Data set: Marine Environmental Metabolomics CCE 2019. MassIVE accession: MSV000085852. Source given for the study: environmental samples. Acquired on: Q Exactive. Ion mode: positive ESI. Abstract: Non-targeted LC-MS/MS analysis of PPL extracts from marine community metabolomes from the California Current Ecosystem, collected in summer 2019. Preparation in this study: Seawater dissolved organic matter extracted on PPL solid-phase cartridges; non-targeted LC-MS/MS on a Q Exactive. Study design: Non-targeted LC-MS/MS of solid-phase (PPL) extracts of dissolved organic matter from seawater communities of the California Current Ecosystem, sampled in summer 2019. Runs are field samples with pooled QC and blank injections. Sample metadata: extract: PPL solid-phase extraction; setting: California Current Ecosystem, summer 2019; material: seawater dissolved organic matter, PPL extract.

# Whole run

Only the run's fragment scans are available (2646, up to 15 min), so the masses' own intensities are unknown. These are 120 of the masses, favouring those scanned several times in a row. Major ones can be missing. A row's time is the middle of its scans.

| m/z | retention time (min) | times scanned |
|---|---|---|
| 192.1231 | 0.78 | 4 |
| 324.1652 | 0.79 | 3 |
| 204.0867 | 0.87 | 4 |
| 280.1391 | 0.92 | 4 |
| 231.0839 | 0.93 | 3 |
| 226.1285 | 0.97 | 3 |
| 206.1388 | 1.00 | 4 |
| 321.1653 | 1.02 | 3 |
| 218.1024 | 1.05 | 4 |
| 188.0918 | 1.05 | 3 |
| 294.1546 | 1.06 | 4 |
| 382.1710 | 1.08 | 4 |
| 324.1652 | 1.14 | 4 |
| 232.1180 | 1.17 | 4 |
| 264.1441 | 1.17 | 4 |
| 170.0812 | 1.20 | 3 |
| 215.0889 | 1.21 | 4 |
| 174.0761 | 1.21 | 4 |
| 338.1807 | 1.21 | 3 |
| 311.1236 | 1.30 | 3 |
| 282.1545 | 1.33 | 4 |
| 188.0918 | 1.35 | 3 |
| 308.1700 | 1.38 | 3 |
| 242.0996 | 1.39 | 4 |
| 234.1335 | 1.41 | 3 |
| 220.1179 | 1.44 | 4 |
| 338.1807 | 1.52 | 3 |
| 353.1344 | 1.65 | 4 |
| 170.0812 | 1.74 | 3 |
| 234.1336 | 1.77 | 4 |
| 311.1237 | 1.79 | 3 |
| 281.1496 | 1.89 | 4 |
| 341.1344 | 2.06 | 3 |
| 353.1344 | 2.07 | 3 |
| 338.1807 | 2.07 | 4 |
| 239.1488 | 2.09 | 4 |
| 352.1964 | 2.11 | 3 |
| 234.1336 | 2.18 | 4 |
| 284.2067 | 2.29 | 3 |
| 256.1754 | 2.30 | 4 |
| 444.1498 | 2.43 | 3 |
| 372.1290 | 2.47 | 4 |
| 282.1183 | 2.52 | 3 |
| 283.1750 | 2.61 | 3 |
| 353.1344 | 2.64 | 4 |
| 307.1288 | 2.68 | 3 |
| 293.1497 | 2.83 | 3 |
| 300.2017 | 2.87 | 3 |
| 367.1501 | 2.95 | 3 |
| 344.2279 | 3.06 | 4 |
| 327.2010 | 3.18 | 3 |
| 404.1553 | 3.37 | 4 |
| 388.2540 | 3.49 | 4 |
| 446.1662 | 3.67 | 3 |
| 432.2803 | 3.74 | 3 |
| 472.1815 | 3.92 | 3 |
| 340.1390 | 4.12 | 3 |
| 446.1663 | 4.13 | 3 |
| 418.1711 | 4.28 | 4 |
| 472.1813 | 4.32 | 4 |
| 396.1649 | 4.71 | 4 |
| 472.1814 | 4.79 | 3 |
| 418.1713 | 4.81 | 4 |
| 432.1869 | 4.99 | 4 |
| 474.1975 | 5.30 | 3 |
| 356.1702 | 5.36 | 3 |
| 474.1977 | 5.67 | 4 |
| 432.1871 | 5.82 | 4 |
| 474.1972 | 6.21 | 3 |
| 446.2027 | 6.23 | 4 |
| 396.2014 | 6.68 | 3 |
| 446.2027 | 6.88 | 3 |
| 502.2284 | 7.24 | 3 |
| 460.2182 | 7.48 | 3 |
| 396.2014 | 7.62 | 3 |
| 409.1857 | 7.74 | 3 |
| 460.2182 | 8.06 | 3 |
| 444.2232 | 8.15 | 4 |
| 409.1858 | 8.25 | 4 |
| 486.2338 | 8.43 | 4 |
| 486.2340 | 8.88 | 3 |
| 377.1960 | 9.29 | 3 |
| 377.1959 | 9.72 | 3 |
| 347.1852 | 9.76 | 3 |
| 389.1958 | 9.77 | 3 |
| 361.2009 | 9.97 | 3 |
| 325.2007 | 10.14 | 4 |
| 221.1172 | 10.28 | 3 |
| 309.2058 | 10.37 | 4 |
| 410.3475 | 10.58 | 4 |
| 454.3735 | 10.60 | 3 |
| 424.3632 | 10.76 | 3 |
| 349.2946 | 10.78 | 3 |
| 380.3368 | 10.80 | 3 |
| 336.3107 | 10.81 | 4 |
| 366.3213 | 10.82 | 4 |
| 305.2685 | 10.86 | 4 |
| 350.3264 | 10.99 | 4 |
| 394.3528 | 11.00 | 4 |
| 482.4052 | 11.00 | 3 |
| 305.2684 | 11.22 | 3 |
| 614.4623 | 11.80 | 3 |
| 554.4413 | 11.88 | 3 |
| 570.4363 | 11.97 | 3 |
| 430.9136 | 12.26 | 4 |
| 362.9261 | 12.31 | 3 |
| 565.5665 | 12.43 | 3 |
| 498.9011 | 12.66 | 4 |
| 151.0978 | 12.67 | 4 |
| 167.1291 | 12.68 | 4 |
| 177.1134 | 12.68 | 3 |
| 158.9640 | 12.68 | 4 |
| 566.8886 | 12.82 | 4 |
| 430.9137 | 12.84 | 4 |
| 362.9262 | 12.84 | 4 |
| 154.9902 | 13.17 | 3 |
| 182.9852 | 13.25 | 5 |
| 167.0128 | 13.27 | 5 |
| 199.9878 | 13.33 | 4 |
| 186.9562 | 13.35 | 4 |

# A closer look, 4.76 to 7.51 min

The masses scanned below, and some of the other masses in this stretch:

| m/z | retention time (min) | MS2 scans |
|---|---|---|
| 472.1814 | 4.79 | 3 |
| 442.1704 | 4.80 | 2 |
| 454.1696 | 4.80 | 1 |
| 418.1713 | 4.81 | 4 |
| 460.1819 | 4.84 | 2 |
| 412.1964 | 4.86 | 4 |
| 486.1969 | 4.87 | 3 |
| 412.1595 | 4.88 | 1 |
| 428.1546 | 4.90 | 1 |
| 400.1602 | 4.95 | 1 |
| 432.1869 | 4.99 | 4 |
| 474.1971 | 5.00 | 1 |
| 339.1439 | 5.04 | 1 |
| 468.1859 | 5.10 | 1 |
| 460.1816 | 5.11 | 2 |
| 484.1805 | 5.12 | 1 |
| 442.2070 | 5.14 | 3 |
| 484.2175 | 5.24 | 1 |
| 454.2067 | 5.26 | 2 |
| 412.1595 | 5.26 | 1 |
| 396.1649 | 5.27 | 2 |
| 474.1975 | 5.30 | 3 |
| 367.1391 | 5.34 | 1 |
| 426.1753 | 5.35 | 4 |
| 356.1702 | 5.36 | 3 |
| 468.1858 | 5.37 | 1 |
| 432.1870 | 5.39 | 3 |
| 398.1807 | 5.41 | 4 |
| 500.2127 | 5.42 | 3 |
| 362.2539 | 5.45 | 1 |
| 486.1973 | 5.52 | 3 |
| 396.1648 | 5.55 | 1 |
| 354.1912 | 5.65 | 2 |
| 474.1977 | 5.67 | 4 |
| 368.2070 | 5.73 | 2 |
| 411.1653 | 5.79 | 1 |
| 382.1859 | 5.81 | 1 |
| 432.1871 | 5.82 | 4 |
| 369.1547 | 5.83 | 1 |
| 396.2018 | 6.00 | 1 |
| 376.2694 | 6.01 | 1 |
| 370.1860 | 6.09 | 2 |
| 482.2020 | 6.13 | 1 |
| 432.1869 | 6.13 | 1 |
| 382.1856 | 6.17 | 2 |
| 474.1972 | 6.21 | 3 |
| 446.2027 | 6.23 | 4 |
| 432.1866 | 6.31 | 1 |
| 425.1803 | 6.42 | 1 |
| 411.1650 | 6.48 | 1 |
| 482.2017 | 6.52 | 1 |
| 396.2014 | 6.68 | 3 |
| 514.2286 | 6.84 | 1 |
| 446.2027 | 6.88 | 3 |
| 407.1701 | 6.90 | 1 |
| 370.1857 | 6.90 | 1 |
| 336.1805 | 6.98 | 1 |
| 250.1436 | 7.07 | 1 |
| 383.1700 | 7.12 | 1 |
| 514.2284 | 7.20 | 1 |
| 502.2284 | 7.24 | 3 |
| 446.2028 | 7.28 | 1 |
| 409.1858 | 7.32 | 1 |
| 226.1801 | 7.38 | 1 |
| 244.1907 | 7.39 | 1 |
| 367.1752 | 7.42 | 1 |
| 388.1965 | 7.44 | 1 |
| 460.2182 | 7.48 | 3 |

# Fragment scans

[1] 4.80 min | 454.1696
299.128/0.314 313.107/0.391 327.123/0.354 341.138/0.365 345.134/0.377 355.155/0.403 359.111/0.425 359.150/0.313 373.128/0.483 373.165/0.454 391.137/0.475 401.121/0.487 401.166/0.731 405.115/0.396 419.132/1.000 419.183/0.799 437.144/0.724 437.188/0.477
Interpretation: Best ion formula, uncertain: C21H28NO10+. This scan alone may not settle the call.

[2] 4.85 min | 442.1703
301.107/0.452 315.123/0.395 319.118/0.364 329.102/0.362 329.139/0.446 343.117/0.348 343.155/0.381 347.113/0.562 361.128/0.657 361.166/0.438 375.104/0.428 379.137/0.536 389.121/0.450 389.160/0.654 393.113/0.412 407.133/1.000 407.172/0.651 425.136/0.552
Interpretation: Ion C20H28NO10+, likely [M+NH4]+ of C20H24O10; structure open.
Assigned peaks: 301.107 C17H17O5+; 315.123 C18H19O5+; 319.118 C17H19O6+; 329.139 C19H21O5+; 347.113 C18H19O7+

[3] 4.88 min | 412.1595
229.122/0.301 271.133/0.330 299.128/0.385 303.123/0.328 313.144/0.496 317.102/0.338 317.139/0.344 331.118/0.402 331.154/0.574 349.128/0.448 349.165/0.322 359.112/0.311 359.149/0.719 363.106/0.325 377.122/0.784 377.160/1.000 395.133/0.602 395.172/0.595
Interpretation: Ion formula C19H26NO9+; adduct and structure open.

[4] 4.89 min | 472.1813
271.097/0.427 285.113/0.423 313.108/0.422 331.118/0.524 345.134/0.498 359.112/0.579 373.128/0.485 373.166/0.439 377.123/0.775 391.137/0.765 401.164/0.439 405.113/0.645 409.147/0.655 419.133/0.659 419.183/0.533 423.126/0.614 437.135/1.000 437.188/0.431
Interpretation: Ion C21H30NO11+, likely [M+NH4]+ of C21H26O11; structure open.

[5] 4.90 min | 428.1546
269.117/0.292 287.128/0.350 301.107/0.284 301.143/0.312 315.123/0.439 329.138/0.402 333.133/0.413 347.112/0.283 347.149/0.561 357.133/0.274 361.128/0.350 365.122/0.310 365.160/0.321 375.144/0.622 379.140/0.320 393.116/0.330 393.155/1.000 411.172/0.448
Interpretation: Ion C19H26NO10+, likely [M+NH4]+ of C19H22O10; structure open.

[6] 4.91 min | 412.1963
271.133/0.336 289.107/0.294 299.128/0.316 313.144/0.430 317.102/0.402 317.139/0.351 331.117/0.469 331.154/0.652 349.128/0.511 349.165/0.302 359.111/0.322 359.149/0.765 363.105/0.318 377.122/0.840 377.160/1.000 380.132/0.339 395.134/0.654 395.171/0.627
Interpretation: Precursor loses NH3 to 395.171, H2O + NH3 to 377.160. No formula scored well. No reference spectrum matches.

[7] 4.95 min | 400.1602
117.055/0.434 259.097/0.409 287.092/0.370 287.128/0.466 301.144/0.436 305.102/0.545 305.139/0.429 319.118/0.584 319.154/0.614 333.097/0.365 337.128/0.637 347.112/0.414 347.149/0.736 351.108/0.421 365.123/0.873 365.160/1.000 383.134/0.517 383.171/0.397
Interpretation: Ion C18H26NO9+, likely [M+NH4]+ of C18H22O9; structure open.
Assigned peaks: 117.055 C5H9O3+; 259.097 C15H15O4+; 287.092 C16H15O5+; 287.128 C17H19O4+; 305.102 C16H17O6+; 305.139 C17H21O5+; 319.118 C17H19O6+; 333.097 C17H17O7+; 337.128 C17H21O7+; 351.108 C17H19O8+; 383.134 C18H23O9+

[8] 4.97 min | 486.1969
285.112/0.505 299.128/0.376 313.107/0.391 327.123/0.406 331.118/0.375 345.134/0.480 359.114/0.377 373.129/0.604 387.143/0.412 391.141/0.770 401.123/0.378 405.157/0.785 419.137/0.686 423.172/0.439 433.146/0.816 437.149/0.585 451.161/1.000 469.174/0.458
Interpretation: Ion C22H32NO11+, likely [M+NH4]+ of C22H28O11; structure open.

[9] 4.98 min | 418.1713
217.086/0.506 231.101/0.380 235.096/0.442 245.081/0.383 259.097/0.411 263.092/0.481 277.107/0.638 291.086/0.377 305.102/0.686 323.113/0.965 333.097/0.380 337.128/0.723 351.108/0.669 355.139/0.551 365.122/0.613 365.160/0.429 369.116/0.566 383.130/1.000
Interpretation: Ion C18H28NO10+, likely [M+NH4]+ of C18H24O10; structure open.
Assigned peaks: 217.086 C13H13O3+; 235.096 C13H15O4+; 259.097 C15H15O4+; 277.107 C15H17O5+; 291.086 C15H15O6+; 305.102 C16H17O6+; 323.113 C16H19O7+; 333.097 C17H17O7+; 337.128 C17H21O7+; 351.108 C17H19O8+; 355.139 C17H23O8+

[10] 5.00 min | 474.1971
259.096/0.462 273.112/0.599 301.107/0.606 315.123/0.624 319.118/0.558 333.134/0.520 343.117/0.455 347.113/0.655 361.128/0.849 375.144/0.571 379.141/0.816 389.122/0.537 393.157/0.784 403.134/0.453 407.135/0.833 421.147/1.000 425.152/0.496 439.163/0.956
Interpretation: Ion formula C21H32NO11+; adduct and structure open.

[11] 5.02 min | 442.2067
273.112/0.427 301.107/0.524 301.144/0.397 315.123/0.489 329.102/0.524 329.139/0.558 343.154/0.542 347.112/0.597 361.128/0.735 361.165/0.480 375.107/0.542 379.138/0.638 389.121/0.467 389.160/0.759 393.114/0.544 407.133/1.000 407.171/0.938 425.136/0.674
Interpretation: Ion C21H32NO9+, likely [M+NH4]+ of C21H28O9; structure open.

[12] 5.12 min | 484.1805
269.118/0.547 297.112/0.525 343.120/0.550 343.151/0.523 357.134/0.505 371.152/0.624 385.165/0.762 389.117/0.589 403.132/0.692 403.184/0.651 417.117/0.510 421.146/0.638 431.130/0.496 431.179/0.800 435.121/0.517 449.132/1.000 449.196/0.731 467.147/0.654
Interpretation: Best ion formula, uncertain: C22H30NO11+.

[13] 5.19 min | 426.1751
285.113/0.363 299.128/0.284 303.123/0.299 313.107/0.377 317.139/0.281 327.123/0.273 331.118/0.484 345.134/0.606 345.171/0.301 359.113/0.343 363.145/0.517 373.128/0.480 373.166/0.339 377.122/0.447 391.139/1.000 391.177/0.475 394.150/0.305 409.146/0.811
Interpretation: Ion formula C20H28NO9+; adduct and structure open.
Assigned peaks: 285.113 C17H17O4+; 299.128 C18H19O4+; 303.123 C17H19O5+; 313.107 C18H17O5+; 317.139 C18H21O5+; 327.123 C19H19O5+; 331.118 C18H19O6+; 345.134 C19H21O6+; 359.113 C19H19O7+; 363.145 C19H23O7+; 373.128 C20H21O7+; 391.139 C20H23O8+; 394.150 C19H24NO8+

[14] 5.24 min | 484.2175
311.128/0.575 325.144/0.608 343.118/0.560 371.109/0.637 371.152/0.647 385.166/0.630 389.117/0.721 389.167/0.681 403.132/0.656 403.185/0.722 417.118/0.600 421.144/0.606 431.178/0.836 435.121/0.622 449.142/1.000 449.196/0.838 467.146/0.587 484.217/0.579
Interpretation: Ion formula C23H34NO10+; adduct and structure open. Some main peaks are unassigned, so the spectrum may be mixed.

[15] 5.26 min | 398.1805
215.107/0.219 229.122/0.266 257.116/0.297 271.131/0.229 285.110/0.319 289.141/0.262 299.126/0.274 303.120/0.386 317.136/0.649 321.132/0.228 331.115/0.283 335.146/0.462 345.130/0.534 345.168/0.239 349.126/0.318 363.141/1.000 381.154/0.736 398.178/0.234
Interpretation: Ion formula C19H28NO8+; adduct and structure open. This scan alone may not settle the call.

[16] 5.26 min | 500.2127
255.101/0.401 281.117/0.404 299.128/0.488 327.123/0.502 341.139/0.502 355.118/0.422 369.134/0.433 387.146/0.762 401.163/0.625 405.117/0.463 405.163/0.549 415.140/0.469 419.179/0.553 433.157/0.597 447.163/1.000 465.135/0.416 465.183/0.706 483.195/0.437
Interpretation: Best ion formula, uncertain: C23H34NO11+.

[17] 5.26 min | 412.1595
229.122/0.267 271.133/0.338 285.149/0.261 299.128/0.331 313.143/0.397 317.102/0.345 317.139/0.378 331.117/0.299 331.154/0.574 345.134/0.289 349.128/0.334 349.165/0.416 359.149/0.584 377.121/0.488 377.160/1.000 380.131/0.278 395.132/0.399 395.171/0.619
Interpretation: Ion formula C19H26NO9+; adduct and structure open.

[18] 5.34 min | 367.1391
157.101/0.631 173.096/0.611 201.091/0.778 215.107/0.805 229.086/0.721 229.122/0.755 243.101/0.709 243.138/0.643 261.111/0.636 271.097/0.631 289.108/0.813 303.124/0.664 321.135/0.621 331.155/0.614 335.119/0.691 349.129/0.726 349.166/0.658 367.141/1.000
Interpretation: Ion formula C18H23O8+; adduct and structure open.
Assigned peaks: 157.101 C12H13+; 173.096 C12H13O+; 201.091 C13H13O2+; 215.107 C14H15O2+; 229.086 C14H13O3+; 243.101 C15H15O3+; 243.138 C16H19O2+; 271.097 C16H15O4+; 289.108 C16H17O5+; 303.124 C17H19O5+; 321.135 C17H21O6+; 349.129 C18H21O7+; 367.141 precursor

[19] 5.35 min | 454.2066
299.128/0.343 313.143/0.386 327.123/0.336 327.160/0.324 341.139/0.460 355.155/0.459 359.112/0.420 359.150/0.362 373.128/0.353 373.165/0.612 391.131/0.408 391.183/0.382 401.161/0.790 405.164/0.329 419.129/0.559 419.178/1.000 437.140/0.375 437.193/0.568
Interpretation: Ion formula C22H32NO9+; adduct and structure open.

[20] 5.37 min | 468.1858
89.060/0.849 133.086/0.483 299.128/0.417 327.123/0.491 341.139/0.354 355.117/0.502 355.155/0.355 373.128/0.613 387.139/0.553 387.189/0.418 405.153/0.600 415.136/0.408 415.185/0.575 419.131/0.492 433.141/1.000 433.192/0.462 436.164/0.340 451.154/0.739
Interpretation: Best ion formula, uncertain: C22H30NO10+.

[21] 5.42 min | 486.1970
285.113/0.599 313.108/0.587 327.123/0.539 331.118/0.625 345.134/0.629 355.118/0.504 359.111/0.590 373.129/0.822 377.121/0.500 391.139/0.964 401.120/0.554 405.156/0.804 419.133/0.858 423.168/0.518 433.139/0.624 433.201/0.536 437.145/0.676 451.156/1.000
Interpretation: Ion C22H32NO11+, likely [M+NH4]+ of C22H28O11; structure open. This scan alone may not settle the call.
Assigned peaks: 327.123 C19H19O5+; 345.134 C19H21O6+; 355.118 C20H19O6+; 373.129 C20H21O7+; 391.139 C20H23O8+; 405.156 C21H25O8+; 437.145 C21H25O10+

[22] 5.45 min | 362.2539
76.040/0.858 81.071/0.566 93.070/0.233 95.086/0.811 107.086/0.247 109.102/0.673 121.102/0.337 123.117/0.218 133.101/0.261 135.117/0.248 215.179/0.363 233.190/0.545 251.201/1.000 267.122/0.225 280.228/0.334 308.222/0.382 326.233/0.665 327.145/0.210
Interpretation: Ion C18H36NO6+, likely [M+H]+ of C18H35NO6; structure open. Class: Carboxylic acids and derivatives.
Assigned peaks: 76.040 C2H6NO2+; 81.071 C6H9+; 93.070 C7H9+; 95.086 C7H11+; 107.086 C8H11+; 109.102 C8H13+; 121.102 C9H13+; 123.117 C9H15+; 133.101 C10H13+; 135.117 C10H15+; 215.179 C16H23+; 233.190 C16H25O+; 251.201 C16H27O2+; 280.228 C17H30NO2+; 308.222 C18H30NO3+; 326.233 C18H32NO4+
Possible structures for C18H35NO6 [M+H]+ (probability): O=C(O)CNC(=O)CCCCCCCC(O)C(O)CCCCCCO (in silico), p=0.16; none of these, p=0.84

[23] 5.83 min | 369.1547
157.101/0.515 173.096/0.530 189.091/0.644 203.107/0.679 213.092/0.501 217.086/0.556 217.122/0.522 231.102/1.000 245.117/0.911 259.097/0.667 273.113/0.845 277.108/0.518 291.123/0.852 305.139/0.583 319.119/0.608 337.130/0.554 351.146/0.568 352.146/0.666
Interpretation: Ion formula C18H25O8+; adduct and structure open.
Assigned peaks: 157.101 C12H13+; 173.096 C12H13O+; 189.091 C12H13O2+; 203.107 C13H15O2+; 217.086 C13H13O3+; 217.122 C14H17O2+; 231.102 C14H15O3+; 245.117 C15H17O3+; 259.097 C15H15O4+; 273.113 C16H17O4+; 277.108 C15H17O5+; 291.123 C16H19O5+; 305.139 C17H21O5+; 319.119 C17H19O6+; 337.130 C17H21O7+; 351.146 C18H23O7+

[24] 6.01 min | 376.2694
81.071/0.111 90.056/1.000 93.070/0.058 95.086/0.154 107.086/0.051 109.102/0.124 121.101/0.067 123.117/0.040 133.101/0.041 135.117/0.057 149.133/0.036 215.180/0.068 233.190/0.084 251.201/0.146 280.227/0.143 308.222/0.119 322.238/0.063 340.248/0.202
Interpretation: Ion C19H38NO6+, likely [M+H]+ of C19H37NO6; structure open. Class: Carboxylic acids and derivatives.
Assigned peaks: 81.071 C6H9+; 90.056 C3H8NO2+; 93.070 C7H9+; 95.086 C7H11+; 107.086 C8H11+; 109.102 C8H13+; 121.101 C9H13+; 123.117 C9H15+; 133.101 C10H13+; 135.117 C10H15+; 215.180 C16H23+; 233.190 C16H25O+; 251.201 C16H27O2+; 280.227 C17H30NO2+; 308.222 C18H30NO3+; 322.238 C19H32NO3+; 340.248 C19H34NO4+

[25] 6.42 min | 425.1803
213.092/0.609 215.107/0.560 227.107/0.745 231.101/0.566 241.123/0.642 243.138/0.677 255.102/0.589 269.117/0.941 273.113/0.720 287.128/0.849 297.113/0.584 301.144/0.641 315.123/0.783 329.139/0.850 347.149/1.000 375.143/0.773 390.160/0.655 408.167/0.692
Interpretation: Ion formula C21H29O9+; adduct and structure open.
Assigned peaks: 213.092 C14H13O2+; 215.107 C14H15O2+; 227.107 C15H15O2+; 241.123 C16H17O2+; 243.138 C16H19O2+; 273.113 C16H17O4+; 287.128 C17H19O4+; 297.113 C18H17O4+; 301.144 C18H21O4+; 315.123 C18H19O5+; 329.139 C19H21O5+; 347.149 C19H23O6+

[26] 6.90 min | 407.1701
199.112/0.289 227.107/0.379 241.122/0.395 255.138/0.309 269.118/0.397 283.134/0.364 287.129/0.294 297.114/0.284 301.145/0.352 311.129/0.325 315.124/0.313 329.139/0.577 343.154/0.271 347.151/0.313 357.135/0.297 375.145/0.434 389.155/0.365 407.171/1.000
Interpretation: Ion formula C21H27O8+; adduct and structure open.
Assigned peaks: 199.112 C14H15O+; 227.107 C15H15O2+; 241.122 C16H17O2+; 255.138 C17H19O2+; 269.118 C17H17O3+; 283.134 C18H19O3+; 287.129 C17H19O4+; 297.114 C18H17O4+; 301.145 C18H21O4+; 311.129 C19H19O4+; 315.124 C18H19O5+; 329.139 C19H21O5+; 343.154 C20H23O5+; 347.151 C19H23O6+; 357.135 C20H21O6+; 375.145 C20H23O7+; 407.171 precursor

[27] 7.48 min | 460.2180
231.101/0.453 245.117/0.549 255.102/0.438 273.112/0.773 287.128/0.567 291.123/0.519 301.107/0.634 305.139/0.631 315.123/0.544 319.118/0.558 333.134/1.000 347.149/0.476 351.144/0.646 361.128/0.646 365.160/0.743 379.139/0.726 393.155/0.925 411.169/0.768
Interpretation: Ion C21H34NO10+, likely [M+NH4]+ of C21H30O10; structure open.
Assigned peaks: 231.101 C14H15O3+; 245.117 C15H17O3+; 315.123 C18H19O5+; 333.134 C18H21O6+; 347.149 C19H23O6+; 351.144 C18H23O7+; 361.128 C19H21O7+; 365.160 C19H25O7+; 379.139 C19H23O8+; 393.155 C20H25O8+

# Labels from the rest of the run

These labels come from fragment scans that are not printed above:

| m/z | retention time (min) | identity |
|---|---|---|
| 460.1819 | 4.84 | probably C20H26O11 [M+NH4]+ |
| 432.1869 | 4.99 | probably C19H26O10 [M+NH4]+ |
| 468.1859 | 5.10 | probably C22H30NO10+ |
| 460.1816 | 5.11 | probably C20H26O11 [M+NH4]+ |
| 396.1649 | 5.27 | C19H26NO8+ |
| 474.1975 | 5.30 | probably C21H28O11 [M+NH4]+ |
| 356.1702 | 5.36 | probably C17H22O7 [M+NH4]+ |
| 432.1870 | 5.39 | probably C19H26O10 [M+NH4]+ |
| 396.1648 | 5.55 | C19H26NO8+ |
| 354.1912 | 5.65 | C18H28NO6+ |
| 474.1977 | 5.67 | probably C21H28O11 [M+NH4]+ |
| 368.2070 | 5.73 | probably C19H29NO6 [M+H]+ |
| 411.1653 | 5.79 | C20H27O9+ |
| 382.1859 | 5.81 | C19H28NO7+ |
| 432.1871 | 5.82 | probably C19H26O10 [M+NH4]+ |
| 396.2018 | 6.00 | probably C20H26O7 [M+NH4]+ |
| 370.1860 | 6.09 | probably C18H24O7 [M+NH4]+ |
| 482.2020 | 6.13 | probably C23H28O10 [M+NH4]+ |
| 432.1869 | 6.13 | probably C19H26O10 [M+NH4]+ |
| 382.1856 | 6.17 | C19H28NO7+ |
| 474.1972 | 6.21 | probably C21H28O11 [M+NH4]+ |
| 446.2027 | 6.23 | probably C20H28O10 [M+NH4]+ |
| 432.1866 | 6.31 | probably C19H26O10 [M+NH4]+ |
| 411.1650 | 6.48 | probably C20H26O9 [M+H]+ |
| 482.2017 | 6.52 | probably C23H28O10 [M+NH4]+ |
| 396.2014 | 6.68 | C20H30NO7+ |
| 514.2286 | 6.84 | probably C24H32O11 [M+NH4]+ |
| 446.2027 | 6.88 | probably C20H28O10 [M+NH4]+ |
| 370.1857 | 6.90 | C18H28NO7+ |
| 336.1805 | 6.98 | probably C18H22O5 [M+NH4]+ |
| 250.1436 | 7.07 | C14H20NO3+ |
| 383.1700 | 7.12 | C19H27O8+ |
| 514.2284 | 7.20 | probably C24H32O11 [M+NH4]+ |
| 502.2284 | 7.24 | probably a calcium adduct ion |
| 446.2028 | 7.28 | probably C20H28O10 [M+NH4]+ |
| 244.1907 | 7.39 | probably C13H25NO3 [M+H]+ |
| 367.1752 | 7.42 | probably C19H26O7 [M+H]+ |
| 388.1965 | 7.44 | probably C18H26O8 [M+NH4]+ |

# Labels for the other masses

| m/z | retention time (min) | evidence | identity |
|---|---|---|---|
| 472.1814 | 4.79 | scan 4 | probably C21H26O11 [M+NH4]+ |
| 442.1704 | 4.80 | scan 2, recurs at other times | probably C20H24O10 [M+NH4]+ (perhaps background, or a peak's tail) |
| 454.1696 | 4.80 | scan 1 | tentatively C21H28NO10+ |
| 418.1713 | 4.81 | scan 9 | probably C18H24O10 [M+NH4]+ |
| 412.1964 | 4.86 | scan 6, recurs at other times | unknown (perhaps background, or a peak's tail) |
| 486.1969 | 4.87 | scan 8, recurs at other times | probably C22H28O11 [M+NH4]+ (perhaps background, or a peak's tail) |
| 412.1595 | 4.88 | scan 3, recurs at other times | probably C19H26NO9+ (perhaps background, or a peak's tail) |
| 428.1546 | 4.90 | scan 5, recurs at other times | probably C19H22O10 [M+NH4]+ (perhaps background, or a peak's tail) |
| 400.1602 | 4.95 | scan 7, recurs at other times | probably C18H22O9 [M+NH4]+ (perhaps background, or a peak's tail) |
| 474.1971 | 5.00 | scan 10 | probably C21H32NO11+ |
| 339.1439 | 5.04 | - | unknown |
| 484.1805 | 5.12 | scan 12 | tentatively C22H30NO11+ |
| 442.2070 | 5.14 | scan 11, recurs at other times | probably C21H28O9 [M+NH4]+ (perhaps background, or a peak's tail) |
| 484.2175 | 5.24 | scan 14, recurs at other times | probably C23H34NO10+ (the spectrum may be mixed) (perhaps background, or a peak's tail) |
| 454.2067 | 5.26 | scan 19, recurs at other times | probably C22H32NO9+ (perhaps background, or a peak's tail) |
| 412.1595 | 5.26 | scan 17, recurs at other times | probably C19H26NO9+ (perhaps background, or a peak's tail) |
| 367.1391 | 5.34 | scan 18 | C18H23O8+ |
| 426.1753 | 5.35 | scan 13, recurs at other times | C20H28NO9+ (perhaps background, or a peak's tail) |
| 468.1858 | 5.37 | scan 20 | tentatively C22H30NO10+ |
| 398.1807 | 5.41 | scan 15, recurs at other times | probably C19H28NO8+ (perhaps background, or a peak's tail) |
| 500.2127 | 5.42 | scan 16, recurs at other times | tentatively C23H34NO11+ (perhaps background, or a peak's tail) |
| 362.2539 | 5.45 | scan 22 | probably C18H35NO6 [M+H]+ |
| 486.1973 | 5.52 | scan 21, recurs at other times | probably C22H28O11 [M+NH4]+ (perhaps background, or a peak's tail) |
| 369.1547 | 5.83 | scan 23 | C18H25O8+ |
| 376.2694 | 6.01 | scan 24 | probably C19H37NO6 [M+H]+ |
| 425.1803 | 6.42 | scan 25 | C21H29O9+ |
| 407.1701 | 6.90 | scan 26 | C21H27O8+ |
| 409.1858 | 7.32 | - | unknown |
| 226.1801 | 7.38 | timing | probably [M+H-H2O]+ of the molecule that gives 244.1907 (C13H25NO3) |
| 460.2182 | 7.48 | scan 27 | probably C21H30O10 [M+NH4]+ |

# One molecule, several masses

- At 7.39 min, 2 masses probably come from one molecule, C13H25NO3: 244.1907 [M+H]+ and 226.1801 [M+H-H2O]+.